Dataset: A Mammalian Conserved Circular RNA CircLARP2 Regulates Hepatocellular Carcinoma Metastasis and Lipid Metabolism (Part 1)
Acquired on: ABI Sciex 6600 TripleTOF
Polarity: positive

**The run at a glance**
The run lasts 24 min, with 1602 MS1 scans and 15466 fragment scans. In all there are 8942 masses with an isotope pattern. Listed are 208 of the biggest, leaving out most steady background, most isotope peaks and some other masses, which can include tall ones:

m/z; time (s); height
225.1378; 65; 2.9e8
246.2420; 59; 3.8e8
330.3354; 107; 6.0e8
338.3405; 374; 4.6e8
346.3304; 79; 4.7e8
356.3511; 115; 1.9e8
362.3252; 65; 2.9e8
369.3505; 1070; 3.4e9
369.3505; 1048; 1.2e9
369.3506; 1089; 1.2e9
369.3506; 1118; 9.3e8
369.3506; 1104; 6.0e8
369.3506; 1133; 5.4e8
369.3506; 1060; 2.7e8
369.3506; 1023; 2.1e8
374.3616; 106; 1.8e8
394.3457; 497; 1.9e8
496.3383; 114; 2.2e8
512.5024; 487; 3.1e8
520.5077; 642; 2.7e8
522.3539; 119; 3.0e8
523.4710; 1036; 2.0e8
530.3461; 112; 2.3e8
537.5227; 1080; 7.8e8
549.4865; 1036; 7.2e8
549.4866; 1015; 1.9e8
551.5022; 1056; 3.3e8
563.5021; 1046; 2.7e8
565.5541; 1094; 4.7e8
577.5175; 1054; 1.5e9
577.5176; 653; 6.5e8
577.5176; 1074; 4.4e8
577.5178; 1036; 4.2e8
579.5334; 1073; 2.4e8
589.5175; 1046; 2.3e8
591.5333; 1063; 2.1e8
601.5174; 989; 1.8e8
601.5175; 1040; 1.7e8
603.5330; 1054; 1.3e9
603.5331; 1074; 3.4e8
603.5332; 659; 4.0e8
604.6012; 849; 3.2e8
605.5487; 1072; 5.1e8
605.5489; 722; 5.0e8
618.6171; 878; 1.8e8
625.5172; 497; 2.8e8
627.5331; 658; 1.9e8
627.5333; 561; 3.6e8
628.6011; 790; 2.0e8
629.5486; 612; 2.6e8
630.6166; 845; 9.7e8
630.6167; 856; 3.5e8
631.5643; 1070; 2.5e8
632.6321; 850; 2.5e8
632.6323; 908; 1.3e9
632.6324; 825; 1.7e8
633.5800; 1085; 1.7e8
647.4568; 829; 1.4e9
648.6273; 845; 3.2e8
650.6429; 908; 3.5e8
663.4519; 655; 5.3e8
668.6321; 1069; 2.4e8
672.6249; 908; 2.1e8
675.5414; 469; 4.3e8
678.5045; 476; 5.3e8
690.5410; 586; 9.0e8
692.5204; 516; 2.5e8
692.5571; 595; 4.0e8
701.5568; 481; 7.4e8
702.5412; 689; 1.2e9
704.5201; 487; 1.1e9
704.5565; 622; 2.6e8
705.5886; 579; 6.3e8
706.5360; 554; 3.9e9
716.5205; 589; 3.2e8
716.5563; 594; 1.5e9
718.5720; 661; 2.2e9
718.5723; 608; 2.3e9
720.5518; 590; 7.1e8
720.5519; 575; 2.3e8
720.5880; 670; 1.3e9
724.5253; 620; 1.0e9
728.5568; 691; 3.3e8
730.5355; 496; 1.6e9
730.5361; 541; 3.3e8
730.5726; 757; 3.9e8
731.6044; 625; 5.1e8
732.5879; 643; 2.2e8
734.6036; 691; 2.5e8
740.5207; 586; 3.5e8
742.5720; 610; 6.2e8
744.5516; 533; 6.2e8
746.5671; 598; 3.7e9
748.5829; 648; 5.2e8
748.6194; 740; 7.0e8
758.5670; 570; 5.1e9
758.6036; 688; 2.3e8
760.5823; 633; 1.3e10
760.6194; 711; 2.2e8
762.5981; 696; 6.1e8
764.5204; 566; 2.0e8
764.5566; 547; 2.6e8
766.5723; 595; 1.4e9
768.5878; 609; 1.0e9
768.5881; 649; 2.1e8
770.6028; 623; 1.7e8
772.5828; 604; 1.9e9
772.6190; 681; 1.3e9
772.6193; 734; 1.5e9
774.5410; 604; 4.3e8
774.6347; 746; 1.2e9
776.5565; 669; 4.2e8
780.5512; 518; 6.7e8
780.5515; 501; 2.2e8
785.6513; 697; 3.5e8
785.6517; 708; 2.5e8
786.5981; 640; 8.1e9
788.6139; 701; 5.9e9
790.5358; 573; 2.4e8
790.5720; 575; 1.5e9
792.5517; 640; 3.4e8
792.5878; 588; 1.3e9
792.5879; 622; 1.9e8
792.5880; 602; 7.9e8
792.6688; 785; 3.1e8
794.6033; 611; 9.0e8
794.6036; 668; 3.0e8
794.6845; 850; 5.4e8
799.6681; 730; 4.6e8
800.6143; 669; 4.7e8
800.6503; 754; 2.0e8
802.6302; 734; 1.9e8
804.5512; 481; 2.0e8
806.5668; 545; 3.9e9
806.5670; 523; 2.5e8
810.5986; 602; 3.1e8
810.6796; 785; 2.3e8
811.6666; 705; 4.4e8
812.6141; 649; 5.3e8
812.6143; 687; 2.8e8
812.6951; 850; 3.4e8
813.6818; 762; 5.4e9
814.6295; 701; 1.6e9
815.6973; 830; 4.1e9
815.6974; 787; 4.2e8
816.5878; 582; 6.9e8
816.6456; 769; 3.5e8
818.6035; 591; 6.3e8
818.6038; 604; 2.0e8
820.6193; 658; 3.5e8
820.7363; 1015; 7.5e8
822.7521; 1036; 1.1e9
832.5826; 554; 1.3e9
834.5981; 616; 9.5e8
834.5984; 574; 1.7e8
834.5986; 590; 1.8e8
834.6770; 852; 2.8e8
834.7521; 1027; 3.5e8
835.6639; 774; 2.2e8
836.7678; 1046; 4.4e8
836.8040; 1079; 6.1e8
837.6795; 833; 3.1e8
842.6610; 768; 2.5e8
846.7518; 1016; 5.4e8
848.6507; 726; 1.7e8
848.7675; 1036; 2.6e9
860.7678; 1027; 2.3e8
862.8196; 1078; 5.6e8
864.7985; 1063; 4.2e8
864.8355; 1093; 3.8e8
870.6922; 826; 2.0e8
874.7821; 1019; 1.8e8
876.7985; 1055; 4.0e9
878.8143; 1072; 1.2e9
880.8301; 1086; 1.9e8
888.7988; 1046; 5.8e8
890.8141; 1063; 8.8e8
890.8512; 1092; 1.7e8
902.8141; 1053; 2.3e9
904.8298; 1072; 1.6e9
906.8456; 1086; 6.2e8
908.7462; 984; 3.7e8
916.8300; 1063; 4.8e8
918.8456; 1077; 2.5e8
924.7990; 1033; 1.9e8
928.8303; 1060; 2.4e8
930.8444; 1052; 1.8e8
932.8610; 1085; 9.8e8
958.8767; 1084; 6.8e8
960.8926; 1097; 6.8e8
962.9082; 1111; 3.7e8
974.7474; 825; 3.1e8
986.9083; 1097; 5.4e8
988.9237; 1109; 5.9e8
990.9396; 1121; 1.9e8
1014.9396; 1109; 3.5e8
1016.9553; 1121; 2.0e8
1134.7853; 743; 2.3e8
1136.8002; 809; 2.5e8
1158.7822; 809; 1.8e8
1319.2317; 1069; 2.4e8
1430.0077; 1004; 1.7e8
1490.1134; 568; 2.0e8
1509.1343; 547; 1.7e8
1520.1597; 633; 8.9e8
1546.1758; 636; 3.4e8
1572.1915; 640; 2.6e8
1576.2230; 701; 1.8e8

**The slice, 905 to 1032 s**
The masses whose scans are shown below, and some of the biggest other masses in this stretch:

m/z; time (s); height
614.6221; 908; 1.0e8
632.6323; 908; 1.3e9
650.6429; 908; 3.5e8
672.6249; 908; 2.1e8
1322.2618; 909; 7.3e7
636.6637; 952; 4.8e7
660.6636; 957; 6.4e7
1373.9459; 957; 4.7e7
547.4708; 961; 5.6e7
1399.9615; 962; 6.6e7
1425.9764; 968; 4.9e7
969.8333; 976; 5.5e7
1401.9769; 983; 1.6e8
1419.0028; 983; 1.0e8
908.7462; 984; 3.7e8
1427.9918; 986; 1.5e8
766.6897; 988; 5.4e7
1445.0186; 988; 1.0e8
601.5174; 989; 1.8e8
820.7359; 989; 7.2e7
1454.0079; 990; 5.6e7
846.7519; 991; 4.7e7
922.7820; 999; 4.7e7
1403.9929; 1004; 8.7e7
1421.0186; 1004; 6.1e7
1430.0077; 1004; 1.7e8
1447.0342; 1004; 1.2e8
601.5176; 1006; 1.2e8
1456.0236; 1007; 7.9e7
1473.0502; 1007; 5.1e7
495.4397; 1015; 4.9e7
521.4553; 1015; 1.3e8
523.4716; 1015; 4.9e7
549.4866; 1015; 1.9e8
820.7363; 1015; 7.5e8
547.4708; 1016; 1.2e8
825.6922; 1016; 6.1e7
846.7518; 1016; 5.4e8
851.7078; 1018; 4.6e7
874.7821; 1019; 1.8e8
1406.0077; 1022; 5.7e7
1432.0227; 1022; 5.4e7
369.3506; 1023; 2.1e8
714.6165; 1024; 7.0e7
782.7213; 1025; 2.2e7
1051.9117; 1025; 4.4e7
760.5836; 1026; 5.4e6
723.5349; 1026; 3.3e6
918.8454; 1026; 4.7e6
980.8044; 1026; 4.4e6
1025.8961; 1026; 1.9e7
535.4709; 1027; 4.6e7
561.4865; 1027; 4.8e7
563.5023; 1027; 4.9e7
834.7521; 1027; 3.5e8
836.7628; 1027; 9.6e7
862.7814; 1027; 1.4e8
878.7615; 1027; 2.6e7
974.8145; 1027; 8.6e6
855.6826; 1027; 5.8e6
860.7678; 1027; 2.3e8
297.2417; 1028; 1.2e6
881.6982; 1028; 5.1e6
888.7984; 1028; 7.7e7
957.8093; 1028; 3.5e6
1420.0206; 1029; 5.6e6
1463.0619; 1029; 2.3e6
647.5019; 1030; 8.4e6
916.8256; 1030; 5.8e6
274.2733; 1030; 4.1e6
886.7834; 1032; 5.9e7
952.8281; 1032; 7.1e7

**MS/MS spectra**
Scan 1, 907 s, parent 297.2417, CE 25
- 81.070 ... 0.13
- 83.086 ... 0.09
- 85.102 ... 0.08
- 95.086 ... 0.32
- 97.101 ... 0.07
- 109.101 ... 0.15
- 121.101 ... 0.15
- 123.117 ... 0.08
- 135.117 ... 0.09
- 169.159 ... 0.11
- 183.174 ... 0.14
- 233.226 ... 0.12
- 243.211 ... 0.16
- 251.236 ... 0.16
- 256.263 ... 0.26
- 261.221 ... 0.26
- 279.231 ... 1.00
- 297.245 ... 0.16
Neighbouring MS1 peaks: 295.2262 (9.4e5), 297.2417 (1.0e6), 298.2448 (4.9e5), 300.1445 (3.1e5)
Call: [M+H]+ of C18H32O3. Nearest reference: FA 18:2;O; the fit is partial. Only the carbons, unsaturation and extra oxygens of the chain are known. (fatty acid).
Annotated peaks: 297.245 = precursor | 279.231 = C18H31O2+ (H2O lost) | 261.221 = C18H29O+ (2 H2O lost) | 243.211 = C18H27+ (3 H2O lost) | 233.226 = C17H29+ (CH2O2 + H2O lost) | 135.117 = C10H15+ (C8H18O3 lost) | 123.117 = C9H15+ (C9H18O3 lost) | 121.101 = C9H13+ (C9H20O3 lost) | 109.101 = C8H13+ (C10H20O3 lost) | 97.101 = C7H13+ | 95.086 = C7H11+ | 83.086 = C6H11+ | 81.070 = C6H9+

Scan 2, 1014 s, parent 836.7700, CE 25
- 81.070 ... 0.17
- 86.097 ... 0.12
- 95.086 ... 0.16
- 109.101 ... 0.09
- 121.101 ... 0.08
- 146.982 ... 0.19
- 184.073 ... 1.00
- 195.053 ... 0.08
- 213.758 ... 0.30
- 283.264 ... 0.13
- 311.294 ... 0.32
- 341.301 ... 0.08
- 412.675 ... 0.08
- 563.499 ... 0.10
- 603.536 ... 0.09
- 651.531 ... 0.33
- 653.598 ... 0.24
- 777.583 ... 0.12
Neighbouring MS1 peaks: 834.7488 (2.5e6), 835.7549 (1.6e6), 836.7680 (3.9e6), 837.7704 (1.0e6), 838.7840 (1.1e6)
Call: Fragments with one fitting formula: 121.101 C9H13+, 109.101 C8H13+, 95.086 C7H11+, 86.097 C5H12N+, 81.070 C6H9+.

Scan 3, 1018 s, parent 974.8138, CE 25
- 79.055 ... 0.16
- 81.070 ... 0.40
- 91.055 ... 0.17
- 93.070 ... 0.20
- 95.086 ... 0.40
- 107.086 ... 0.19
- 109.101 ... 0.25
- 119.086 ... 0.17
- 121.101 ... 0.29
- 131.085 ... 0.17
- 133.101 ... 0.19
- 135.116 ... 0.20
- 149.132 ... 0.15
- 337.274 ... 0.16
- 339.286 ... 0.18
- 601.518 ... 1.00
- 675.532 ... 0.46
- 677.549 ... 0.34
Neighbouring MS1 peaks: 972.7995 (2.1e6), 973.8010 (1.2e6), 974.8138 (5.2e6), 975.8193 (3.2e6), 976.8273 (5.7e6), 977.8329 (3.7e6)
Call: Level 3: TG 60:9 | C63H104O6 | [M+NH4]+.
Annotated peaks: 677.549 = C45H73O4+ | 601.518 = C39H69O4+ | 337.274 = C21H37O3+ | 149.132 = C11H17+ | 135.116 = C10H15+ | 133.101 = C10H13+ | 131.085 = C10H11+ | 121.101 = C9H13+ | 119.086 = C9H11+ | 109.101 = C8H13+ | 107.086 = C8H11+ | 95.086 = C7H11+ | 93.070 = C7H9+ | 91.055 = C7H7+ | 81.070 = C6H9+ | 79.055 = C6H7+

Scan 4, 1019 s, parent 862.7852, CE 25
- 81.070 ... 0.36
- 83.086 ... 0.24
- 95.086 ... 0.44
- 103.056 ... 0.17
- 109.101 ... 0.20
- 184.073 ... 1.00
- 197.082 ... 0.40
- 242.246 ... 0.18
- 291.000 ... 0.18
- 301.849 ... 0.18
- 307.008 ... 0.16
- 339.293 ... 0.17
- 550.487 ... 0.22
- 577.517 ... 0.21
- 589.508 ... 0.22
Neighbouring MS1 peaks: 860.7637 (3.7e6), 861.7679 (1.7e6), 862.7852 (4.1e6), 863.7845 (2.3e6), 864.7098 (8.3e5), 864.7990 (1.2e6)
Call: Fragments with one fitting formula: 109.101 C8H13+, 95.086 C7H11+, 83.086 C6H11+, 81.070 C6H9+.

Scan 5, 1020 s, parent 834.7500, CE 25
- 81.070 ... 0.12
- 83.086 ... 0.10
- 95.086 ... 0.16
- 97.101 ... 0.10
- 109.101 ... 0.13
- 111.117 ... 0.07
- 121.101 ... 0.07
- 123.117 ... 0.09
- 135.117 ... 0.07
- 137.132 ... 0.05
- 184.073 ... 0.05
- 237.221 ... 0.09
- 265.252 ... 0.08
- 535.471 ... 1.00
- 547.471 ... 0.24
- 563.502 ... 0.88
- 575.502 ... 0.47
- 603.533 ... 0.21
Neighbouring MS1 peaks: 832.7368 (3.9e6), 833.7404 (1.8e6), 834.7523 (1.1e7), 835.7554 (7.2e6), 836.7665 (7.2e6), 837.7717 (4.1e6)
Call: [M+NH4]+ of TG 49:2, C52H96O6 (rule-based lipid annotation).
Annotated peaks: 603.533 = C39H71O4+ | 575.502 = C37H67O4+ | 563.502 = C36H67O4+ | 547.471 = C35H63O4+ | 535.471 = C34H63O4+ | 265.252 = C18H33O+ | 237.221 = C16H29O+ | 137.132 = C10H17+ | 135.117 = C10H15+ | 123.117 = C9H15+ | 121.101 = C9H13+ | 111.117 = C8H15+ | 109.101 = C8H13+ | 97.101 = C7H13+ | 95.086 = C7H11+ | 83.086 = C6H11+ | 81.070 = C6H9+

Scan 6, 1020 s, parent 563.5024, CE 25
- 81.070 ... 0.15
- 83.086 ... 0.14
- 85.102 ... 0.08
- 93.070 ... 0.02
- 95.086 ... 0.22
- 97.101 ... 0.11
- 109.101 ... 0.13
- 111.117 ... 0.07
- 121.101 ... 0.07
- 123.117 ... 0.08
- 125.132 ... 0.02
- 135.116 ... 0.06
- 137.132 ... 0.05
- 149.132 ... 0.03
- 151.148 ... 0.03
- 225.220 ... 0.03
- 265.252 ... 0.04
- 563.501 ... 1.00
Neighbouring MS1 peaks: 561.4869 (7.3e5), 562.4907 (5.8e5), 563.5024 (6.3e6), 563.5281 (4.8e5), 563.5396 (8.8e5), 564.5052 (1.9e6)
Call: Elutes with scan 5, whose fragments include this mass, so it may be a piece formed before the scan. Without that clue: Ion formula C36H67O4+; adduct and structure open. (p = 0.99). Likely class: Glycerolipids.
Annotated peaks: 563.501 = precursor | 265.252 = C18H33O+ | 151.148 = C11H19+ | 149.132 = C11H17+ | 137.132 = C10H17+ | 135.116 = C10H15+ | 125.132 = C9H17+ | 123.117 = C9H15+ | 121.101 = C9H13+ | 111.117 = C8H15+ | 109.101 = C8H13+ | 97.101 = C7H13+ | 95.086 = C7H11+ | 93.070 = C7H9+ | 85.102 = C6H13+ | 83.086 = C6H11+ | 81.070 = C6H9+

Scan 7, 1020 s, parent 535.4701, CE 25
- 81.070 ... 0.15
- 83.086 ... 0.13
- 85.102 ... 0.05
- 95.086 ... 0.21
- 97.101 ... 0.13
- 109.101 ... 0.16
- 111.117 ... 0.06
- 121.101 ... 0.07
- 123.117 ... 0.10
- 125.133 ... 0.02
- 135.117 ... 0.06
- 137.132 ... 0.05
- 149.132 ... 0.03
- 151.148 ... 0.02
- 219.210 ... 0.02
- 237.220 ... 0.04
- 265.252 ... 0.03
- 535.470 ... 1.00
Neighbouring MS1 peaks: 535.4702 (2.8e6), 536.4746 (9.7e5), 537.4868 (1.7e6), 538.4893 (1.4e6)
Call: Appears at about the same time as scan 5, whose fragments include this mass, so it may be a piece broken off in the ion source. Going by this scan only: Ion formula C34H63O4+; adduct and structure open. (p = 0.99).
Annotated peaks: 535.470 = precursor | 219.210 = C16H27+ | 151.148 = C11H19+ | 149.132 = C11H17+ | 137.132 = C10H17+ | 135.117 = C10H15+ | 125.133 = C9H17+ | 123.117 = C9H15+ | 121.101 = C9H13+ | 111.117 = C8H15+ | 109.101 = C8H13+ | 97.101 = C7H13+ | 95.086 = C7H11+ | 85.102 = C6H13+ | 83.086 = C6H11+ | 81.070 = C6H9+

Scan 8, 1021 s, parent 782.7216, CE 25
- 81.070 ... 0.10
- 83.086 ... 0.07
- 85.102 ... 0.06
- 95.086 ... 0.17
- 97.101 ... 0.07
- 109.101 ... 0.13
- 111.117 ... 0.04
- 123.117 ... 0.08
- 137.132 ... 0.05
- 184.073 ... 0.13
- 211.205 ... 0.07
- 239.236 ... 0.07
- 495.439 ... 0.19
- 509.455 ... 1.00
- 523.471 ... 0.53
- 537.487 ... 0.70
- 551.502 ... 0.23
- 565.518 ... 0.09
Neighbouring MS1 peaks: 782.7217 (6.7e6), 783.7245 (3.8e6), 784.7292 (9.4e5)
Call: Lipid: TG 45:0 (C48H92O6, [M+NH4]+). Sum composition; the individual chains are not resolved.
Annotated peaks: 565.518 = C36H69O4+ | 551.502 = C35H67O4+ | 537.487 = C34H65O4+ | 523.471 = C33H63O4+ | 509.455 = C32H61O4+ | 239.236 = C16H31O+ | 211.205 = C14H27O+ | 137.132 = C10H17+ | 123.117 = C9H15+ | 111.117 = C8H15+ | 109.101 = C8H13+ | 97.101 = C7H13+ | 95.086 = C7H11+ | 85.102 = C6H13+ | 83.086 = C6H11+ | 81.070 = C6H9+

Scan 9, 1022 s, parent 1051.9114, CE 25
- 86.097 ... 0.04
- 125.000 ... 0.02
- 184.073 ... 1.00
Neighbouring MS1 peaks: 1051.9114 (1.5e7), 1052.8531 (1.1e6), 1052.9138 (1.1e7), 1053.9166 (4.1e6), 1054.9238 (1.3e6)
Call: Likely formula C63H120NO7P ([M+NH4]+, ion C63H124N2O7P+). (p = 0.72).
Annotated peaks: 184.073 = C5H15NO4P+
Chance of each structure for C63H123N2O7P [M+H]+: 0.06 CCCCCCCCC=CCCCCCCCCCCCCCC(=O)OC(C=CCCCCCCCCCCCCC)C(COP(=O)([O-])OCC[N+](C)(C)C)NC(=O)CCCCCCCCCCCCCCC | 0.04 CCCCCCCCC=CCCCCCCCCCCCC(=O)OC(C=CCCCCCCCCCCCCC)C(COP(=O)([O-])OCC[N+](C)(C)C)NC(=O)CCCCCCCCCCCCCCCCC | 0.90 not listed

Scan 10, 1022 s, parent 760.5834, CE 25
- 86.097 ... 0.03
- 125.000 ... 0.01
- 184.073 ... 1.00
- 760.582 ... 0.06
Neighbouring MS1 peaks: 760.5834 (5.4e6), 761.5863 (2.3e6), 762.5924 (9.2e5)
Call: Likely formula C42H82NO8P ([M+H]+, ion C42H83NO8P+). (p = 0.94). Likely class: Glycerophospholipids.
Annotated peaks: 760.582 = precursor | 184.073 = C5H15NO4P+

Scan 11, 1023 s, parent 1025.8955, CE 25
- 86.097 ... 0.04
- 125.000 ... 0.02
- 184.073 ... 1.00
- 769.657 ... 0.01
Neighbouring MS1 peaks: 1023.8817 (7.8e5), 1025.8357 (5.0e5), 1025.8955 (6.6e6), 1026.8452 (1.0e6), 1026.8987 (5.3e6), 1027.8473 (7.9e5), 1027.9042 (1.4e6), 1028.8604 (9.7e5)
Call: [M+H]+ of C61H121N2O7P; a weak lead is CCCCCCCCCCCCC=CC(OC(=O)CCCCCCCCCCCCCCCCCCCCC)C(COP(=O)(O)OCC[N+](C)(C)C)NC(=O)CCCCCCCCCCCCCCCC or something close to it. (p = 0.51). Likely class: Organonitrogen compounds.
Annotated peaks: 184.073 = C5H15NO4P+ | 86.097 = C5H12N+

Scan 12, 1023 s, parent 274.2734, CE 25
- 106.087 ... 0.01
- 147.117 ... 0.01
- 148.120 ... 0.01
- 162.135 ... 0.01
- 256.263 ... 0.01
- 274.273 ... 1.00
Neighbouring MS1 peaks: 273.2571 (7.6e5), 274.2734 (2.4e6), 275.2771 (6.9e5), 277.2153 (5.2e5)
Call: Ion formula C16H36NO2+; adduct and structure open. (p = 0.95).
Annotated peaks: 274.273 = precursor | 256.263 = C16H34NO+ (H2O lost) | 106.087 = C4H12NO2+ (C12H24 lost)
Chance of each structure: 0.13 Palmitic acid, CCCCCCCCCCCCCCCC(=O)O as [M+NH4]+ | 0.10 Lauryldiethanolamine, CCCCCCCCCCCCN(CCO)CCO as [M+H]+ | 0.77 not listed

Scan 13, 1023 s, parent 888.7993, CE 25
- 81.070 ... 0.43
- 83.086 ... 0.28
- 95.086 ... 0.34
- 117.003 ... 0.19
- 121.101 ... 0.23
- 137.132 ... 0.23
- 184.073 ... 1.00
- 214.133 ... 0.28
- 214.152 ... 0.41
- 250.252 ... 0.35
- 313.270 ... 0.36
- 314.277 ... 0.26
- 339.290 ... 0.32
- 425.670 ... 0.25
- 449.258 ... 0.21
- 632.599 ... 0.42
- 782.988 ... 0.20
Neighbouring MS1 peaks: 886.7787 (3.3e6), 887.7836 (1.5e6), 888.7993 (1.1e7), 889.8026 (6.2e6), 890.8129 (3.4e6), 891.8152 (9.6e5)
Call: Fragments with one fitting formula: 137.132 C10H17+, 121.101 C9H13+, 95.086 C7H11+, 83.086 C6H11+.

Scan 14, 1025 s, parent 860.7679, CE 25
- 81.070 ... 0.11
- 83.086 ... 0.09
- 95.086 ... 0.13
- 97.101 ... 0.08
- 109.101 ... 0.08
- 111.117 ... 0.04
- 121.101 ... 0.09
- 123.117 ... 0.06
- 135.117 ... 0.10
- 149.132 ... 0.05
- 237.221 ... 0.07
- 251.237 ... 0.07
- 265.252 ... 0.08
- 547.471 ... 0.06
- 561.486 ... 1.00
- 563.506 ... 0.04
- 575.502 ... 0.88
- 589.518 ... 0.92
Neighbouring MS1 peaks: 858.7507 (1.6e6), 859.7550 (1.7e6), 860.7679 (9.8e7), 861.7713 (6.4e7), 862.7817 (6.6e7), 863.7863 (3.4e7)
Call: triacylglycerol; TG 51:3; C54H98O6; [M+NH4]+.
Annotated peaks: 589.518 = C38H69O4+ | 575.502 = C37H67O4+ | 561.486 = C36H65O4+ | 547.471 = C35H63O4+ | 265.252 = C18H33O+ | 251.237 = C17H31O+ | 237.221 = C16H29O+ | 149.132 = C11H17+ | 135.117 = C10H15+ | 123.117 = C9H15+ | 121.101 = C9H13+ | 111.117 = C8H15+ | 109.101 = C8H13+ | 97.101 = C7H13+ | 95.086 = C7H11+ | 83.086 = C6H11+ | 81.070 = C6H9+

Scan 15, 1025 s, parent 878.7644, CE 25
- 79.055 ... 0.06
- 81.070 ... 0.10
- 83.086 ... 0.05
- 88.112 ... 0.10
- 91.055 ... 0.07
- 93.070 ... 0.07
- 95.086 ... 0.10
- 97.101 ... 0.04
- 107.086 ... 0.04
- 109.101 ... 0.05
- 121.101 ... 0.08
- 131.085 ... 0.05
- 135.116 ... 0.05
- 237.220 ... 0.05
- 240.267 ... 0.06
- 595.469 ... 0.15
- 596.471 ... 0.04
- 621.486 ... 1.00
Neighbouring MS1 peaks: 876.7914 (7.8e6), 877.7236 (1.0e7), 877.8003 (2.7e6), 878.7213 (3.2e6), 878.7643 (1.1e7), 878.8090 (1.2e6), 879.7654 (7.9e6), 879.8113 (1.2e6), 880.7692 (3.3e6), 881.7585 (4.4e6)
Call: Fragments with one fitting formula: 135.116 C10H15+, 131.085 C10H11+, 121.101 C9H13+, 109.101 C8H13+, 95.086 C7H11+, 93.070 C7H9+, 91.055 C7H7+, 88.112 C5H14N+, 81.070 C6H9+, 79.055 C6H7+.

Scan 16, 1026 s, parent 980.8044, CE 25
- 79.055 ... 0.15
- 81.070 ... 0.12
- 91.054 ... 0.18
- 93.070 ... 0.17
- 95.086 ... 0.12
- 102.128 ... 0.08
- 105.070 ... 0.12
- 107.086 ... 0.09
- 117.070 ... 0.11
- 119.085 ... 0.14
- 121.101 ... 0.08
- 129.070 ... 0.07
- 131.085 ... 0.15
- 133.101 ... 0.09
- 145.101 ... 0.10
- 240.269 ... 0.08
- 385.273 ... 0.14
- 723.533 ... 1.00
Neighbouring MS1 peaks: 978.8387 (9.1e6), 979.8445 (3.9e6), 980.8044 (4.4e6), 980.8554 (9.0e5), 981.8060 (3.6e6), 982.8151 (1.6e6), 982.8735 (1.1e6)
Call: Best ion formula, uncertain: C65H106NO5+. This ion alone may not settle the call. (p = 0.90).
Annotated peaks: 723.533 = C49H71O4+ | 385.273 = C25H37O3+ | 240.269 = C16H34N+ | 145.101 = C11H13+ | 133.101 = C10H13+ | 131.085 = C10H11+ | 129.070 = C10H9+ | 121.101 = C9H13+ | 119.085 = C9H11+ | 117.070 = C9H9+ | 107.086 = C8H11+ | 105.070 = C8H9+ | 102.128 = C6H16N+ | 95.086 = C7H11+ | 93.070 = C7H9+ | 91.054 = C7H7+ | 81.070 = C6H9+ | 79.055 = C6H7+

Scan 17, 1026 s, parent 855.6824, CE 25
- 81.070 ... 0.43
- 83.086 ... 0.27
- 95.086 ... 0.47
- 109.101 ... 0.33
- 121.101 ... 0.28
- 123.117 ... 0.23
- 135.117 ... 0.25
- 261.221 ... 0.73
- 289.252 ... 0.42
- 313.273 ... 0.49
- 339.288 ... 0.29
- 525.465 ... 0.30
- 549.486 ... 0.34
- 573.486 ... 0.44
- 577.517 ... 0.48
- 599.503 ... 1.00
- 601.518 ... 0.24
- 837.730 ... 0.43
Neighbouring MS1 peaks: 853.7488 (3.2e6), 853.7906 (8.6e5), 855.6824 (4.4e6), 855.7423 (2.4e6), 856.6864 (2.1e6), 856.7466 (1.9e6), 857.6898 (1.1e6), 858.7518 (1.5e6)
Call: Comes out with scan 5, and together they fit one molecule, C52H96O6, as [M+NH4]+ there and [M+K]+ here. So this ion is probably C52H96KO6+.
Annotated peaks: 601.518 = C39H69O4+ | 599.503 = C39H67O4+ | 573.486 = C37H65O4+ | 549.486 = C35H65O4+ | 339.288 = C21H39O3+ | 313.273 = C19H37O3+ | 289.252 = C20H33O+ | 261.221 = C18H29O+ | 135.117 = C10H15+ | 123.117 = C9H15+ | 121.101 = C9H13+ | 109.101 = C8H13+ | 95.086 = C7H11+ | 83.086 = C6H11+ | 81.070 = C6H9+

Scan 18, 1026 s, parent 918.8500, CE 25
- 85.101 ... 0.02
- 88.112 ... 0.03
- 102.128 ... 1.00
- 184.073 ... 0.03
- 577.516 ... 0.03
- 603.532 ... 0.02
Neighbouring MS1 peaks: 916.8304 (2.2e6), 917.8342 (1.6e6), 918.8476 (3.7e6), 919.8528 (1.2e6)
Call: Best ion formula, uncertain: C58H112NO6+. (p = 0.88) Likely class: Glycerolipids.

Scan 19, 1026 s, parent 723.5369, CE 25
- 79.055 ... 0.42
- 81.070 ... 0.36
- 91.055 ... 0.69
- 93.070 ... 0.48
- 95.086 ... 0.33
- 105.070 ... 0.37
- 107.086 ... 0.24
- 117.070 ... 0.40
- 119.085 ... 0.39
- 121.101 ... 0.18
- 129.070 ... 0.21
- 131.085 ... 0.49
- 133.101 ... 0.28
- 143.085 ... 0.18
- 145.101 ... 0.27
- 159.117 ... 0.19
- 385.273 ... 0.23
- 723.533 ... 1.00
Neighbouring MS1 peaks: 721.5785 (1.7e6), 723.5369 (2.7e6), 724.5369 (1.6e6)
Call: Appears at about the same time as scan 16, whose fragments include this mass, so it may be a piece formed before the scan. Going by this scan only: Fragments with one fitting formula: 159.117 C12H15+, 145.101 C11H13+, 143.085 C11H11+, 133.101 C10H13+, 131.085 C10H11+, 129.070 C10H9+, 121.101 C9H13+, 119.085 C9H11+, 117.070 C9H9+, 107.086 C8H11+, 105.070 C8H9+, 95.086 C7H11+, 93.070 C7H9+, 91.055 C7H7+, 81.070 C6H9+, 79.055 C6H7+. Commonly read as 91.055 (benzyl or tropylium), though other structures fit. Ranked ion formulas (unconfirmed): C42H75O9+ 0.41.

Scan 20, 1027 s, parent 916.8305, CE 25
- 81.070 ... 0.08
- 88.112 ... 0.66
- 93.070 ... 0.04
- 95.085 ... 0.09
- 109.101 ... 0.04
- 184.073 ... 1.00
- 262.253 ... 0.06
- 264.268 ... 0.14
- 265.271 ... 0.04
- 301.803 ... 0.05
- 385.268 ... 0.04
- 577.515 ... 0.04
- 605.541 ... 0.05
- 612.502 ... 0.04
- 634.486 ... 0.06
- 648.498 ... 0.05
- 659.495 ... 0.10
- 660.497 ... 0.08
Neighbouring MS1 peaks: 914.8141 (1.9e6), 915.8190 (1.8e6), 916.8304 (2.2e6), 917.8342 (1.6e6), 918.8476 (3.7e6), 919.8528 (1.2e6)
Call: Fragments with one fitting formula: 95.085 C7H11+, 88.112 C5H14N+, 81.070 C6H9+.

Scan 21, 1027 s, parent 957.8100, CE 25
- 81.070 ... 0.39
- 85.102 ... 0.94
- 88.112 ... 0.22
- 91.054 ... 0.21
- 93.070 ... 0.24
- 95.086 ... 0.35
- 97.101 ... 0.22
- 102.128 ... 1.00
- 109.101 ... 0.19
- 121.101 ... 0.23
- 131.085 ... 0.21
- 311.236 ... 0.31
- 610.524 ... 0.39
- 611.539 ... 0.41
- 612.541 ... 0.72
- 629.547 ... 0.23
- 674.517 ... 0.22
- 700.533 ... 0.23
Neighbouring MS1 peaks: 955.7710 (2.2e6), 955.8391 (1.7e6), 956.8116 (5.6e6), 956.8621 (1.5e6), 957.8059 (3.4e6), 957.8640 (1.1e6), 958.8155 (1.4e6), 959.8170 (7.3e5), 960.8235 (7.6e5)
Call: Likely formula C60H108O8 ([M+H]+, ion C60H109O8+). (p = 0.88).
Annotated peaks: 611.539 = C41H71O3+ | 131.085 = C10H11+ | 121.101 = C9H13+ | 109.101 = C8H13+ | 97.101 = C7H13+ | 95.086 = C7H11+ | 93.070 = C7H9+ | 91.054 = C7H7+ | 85.102 = C6H13+ | 81.070 = C6H9+
Chance of each structure for C60H108O8 [M+H]+: 0.46 Anhydrosorbitol trioleate, CCCCCCCCC=CCCCCCCCC(=O)OCC(OC(=O)CCCCCCCC=CCCCCCCCC)C1OCC(O)C1OC(=O)CCCCCCCC=CCCCCCCCC | 0.11 CCCCCCCCC=CCCCCCCCC(=O)OCC(O)C1OCC(OC(=O)CCCCCCCC=CCCCCCCCC)C1OC(=O)CCCCCCCC=CCCCCCCCC | 0.11 CCCCCCCCC=CCCCCCCCC(=O)OC(CO)C1OCC(OC(=O)CCCCCCCC=CCCCCCCCC)C1OC(=O)CCCCCCCC=CCCCCCCCC | 0.32 not listed

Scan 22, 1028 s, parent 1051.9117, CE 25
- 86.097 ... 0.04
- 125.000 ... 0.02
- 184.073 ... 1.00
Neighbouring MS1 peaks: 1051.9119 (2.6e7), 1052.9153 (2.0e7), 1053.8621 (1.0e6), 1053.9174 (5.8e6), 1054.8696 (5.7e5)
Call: Likely formula C63H120NO7P ([M+NH4]+, ion C63H124N2O7P+). (p = 0.72).
Annotated peaks: 184.073 = C5H15NO4P+ | 86.097 = C5H12N+
Chance of each structure for C63H123N2O7P [M+H]+: 0.06 CCCCCCCCC=CCCCCCCCCCCCCCC(=O)OC(C=CCCCCCCCCCCCCC)C(COP(=O)([O-])OCC[N+](C)(C)C)NC(=O)CCCCCCCCCCCCCCC | 0.04 CCCCCCCCC=CCCCCCCCCCCCC(=O)OC(C=CCCCCCCCCCCCCC)C(COP(=O)([O-])OCC[N+](C)(C)C)NC(=O)CCCCCCCCCCCCCCCCC | 0.90 not listed

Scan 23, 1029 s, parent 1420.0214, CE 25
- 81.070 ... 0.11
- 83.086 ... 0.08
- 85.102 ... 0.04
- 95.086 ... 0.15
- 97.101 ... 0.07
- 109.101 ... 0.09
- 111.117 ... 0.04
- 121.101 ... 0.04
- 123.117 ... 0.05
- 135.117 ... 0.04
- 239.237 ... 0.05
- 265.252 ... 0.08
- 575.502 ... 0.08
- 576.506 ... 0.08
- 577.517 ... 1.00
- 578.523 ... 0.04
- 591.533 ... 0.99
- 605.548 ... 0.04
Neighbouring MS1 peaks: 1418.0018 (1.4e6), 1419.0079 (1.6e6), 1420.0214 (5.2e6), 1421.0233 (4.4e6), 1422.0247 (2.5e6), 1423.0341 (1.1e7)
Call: Fragments with one fitting formula: 123.117 C9H15+, 109.101 C8H13+, 97.101 C7H13+, 95.086 C7H11+, 83.086 C6H11+, 81.070 C6H9+.

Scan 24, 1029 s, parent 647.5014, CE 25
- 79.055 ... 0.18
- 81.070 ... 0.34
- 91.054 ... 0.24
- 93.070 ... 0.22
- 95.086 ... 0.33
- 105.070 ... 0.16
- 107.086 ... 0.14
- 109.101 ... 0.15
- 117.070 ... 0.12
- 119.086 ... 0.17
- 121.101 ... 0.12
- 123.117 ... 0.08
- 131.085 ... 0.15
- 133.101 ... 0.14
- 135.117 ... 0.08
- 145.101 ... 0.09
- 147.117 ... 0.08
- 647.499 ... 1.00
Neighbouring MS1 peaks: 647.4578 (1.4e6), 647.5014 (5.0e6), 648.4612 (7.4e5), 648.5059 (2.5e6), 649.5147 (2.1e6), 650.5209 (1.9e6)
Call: Fragments with one fitting formula: 147.117 C11H15+, 145.101 C11H13+, 135.117 C10H15+, 133.101 C10H13+, 131.085 C10H11+, 123.117 C9H15+, 121.101 C9H13+, 119.086 C9H11+, 117.070 C9H9+, 109.101 C8H13+, 107.086 C8H11+, 105.070 C8H9+, 95.086 C7H11+, 93.070 C7H9+, 91.054 C7H7+, 81.070 C6H9+, 79.055 C6H7+. Commonly read as 91.054 (benzyl or tropylium), though other structures fit.

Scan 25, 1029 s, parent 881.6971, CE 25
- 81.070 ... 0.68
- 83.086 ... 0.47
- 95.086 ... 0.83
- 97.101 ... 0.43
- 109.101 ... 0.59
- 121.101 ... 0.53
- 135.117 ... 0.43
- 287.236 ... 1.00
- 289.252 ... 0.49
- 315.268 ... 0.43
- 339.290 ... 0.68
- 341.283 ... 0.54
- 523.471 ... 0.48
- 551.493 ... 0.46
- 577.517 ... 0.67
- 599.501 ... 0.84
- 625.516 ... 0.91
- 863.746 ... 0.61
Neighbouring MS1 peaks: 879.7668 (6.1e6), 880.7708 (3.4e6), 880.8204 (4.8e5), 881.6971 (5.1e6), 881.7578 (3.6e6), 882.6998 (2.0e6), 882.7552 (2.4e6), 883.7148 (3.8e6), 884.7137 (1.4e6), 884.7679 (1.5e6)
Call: Comes out with scan 14, and the two masses fit one molecule, C54H98O6, as [M+NH4]+ there and [M+K]+ here. So this ion is probably C54H98KO6+.
Annotated peaks: 625.516 = C36H74KO5+ | 523.471 = C33H63O4+ | 339.290 = C21H39O3+ | 315.268 = C22H35O+ | 289.252 = C20H33O+ | 135.117 = C10H15+ | 121.101 = C9H13+ | 109.101 = C8H13+ | 97.101 = C7H13+ | 95.086 = C7H11+ | 83.086 = C6H11+ | 81.070 = C6H9+

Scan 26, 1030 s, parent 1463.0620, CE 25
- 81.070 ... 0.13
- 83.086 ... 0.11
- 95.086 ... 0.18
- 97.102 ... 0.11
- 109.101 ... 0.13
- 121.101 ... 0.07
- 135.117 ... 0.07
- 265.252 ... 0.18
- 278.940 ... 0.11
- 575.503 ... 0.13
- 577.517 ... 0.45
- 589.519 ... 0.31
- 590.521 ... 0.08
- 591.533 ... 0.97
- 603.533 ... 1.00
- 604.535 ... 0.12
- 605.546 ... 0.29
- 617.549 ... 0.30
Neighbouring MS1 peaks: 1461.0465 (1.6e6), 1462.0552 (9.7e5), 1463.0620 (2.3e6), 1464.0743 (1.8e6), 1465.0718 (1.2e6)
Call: Fragments with one fitting formula: 135.117 C10H15+, 121.101 C9H13+, 109.101 C8H13+, 97.102 C7H13+, 95.086 C7H11+, 83.086 C6H11+, 81.070 C6H9+.

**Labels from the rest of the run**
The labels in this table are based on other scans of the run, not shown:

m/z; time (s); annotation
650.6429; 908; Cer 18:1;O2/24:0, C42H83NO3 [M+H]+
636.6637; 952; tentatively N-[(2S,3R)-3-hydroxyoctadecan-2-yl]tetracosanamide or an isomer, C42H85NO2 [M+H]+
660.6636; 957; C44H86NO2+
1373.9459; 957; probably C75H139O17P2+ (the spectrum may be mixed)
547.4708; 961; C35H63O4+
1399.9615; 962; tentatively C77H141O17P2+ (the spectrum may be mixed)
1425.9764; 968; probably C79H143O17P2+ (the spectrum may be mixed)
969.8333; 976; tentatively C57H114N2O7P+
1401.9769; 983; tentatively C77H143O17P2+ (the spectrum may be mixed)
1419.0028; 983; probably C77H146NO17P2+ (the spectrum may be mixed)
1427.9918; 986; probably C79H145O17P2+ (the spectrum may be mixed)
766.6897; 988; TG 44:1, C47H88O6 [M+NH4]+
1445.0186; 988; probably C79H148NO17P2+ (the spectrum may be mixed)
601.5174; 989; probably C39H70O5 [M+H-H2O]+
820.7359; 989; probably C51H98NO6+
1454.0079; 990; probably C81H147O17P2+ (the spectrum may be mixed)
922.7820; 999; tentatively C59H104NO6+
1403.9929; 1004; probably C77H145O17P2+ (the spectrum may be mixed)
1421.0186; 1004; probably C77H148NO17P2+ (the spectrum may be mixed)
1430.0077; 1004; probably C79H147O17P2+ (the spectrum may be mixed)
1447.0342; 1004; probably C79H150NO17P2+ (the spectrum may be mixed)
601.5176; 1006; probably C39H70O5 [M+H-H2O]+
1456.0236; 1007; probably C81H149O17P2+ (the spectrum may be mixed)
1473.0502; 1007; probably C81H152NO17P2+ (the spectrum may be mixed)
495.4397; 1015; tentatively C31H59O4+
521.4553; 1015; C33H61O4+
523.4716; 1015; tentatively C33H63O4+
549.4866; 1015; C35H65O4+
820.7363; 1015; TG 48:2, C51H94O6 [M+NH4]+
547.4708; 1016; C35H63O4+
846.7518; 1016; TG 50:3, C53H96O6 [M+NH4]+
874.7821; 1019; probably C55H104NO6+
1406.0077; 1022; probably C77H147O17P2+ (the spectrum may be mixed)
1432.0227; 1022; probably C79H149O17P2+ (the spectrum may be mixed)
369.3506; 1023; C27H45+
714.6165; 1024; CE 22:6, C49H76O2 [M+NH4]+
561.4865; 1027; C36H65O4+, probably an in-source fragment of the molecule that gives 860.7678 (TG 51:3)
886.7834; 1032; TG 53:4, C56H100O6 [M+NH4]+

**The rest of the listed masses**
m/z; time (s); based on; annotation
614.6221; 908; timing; probably [M+H-2H2O]+ of the molecule that gives 650.6429 (Cer 18:1;O2/24:0)
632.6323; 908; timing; probably [M+H-H2O]+ of the molecule that gives 650.6429 (Cer 18:1;O2/24:0)
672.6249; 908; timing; probably [M+Na]+ of the molecule that gives 650.6429 (Cer 18:1;O2/24:0)
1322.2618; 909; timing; probably [2M+Na]+ of the molecule that gives 650.6429 (Cer 18:1;O2/24:0)
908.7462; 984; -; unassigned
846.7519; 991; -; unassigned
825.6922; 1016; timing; probably [M+Na]+ of the molecule that gives 820.7363 (TG 48:2)
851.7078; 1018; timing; probably [M+Na]+ of the molecule that gives 846.7518 (TG 50:3)
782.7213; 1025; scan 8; TG 45:0, C48H92O6 [M+NH4]+
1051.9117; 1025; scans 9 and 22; probably C63H120NO7P [M+NH4]+
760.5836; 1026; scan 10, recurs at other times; probably C42H82NO8P [M+H]+ (perhaps background, or a peak's tail)
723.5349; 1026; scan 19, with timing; probably an in-source fragment of the molecule that gives 980.8044 (tentatively C65H106NO5+)
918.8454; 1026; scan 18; tentatively C58H112NO6+
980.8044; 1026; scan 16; tentatively C65H106NO5+
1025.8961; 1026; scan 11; tentatively CCCCCCCCCCCCC=CC(OC(=O)CCCCCCCCCCCCCCCCCCCCC)C(COP(=O)(O)OCC[N+](C)(C)C)NC(=O)CCCCCCCCCCCCCCCC or an isomer, C61H121N2O7P [M+H]+
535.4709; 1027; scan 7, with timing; C34H63O4+, probably an in-source fragment of the molecule that gives 834.7521 (TG 49:2)
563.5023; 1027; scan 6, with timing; C36H67O4+, probably an in-source fragment of the molecule that gives 834.7521 (TG 49:2)
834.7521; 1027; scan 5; TG 49:2, C52H96O6 [M+NH4]+
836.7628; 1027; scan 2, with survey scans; probably an isotope peak of 834.7521
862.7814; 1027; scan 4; unassigned
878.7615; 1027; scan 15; unassigned
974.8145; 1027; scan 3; TG 60:9, C63H104O6 [M+NH4]+
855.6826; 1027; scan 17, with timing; probably [M+K]+ of the molecule that gives 834.7521 (TG 49:2)
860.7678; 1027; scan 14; TG 51:3, C54H98O6 [M+NH4]+
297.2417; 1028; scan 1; tentatively FA 18:2;O or an isomer, C18H32O3 [M+H]+
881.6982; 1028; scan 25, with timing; probably [M+K]+ of the molecule that gives 860.7678 (TG 51:3)
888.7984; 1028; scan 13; unassigned
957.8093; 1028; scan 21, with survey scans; probably an isotope peak of 956.8062, and not the ion that its scan alone suggests
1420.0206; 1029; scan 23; unassigned
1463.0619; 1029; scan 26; unassigned
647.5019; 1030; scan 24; unassigned
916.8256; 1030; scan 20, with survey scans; probably an isotope peak of 914.8141
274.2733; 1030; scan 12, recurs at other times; C16H36NO2+ (perhaps background, or a peak's tail)
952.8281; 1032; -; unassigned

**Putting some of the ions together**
- At 908 s, 5 masses probably come from one molecule, Cer 18:1;O2/24:0 (C42H83NO3): 650.6429 [M+H]+, 672.6249 [M+Na]+, 632.6323 [M+H-H2O]+, 614.6221 [M+H-2H2O]+ and 1322.2618 [2M+Na]+.
- At 1015 s, 2 masses probably come from one molecule, TG 48:2 (C51H94O6): 820.7363 [M+NH4]+ and 825.6922 [M+Na]+.
- At 1016 s, 2 masses probably come from one molecule, TG 50:3 (C53H96O6): 846.7518 [M+NH4]+ and 851.7078 [M+Na]+.
- At 1027 s, 4 masses probably come from one molecule, TG 49:2 (C52H96O6): 834.7521 [M+NH4]+, 855.6826 [M+K]+, 535.4709 fragment and 563.5023 fragment.
- At 1027 s, 3 masses probably come from one molecule, TG 51:3 (C54H98O6): 860.7678 [M+NH4]+, 881.6982 [M+K]+ and 561.4865 fragment.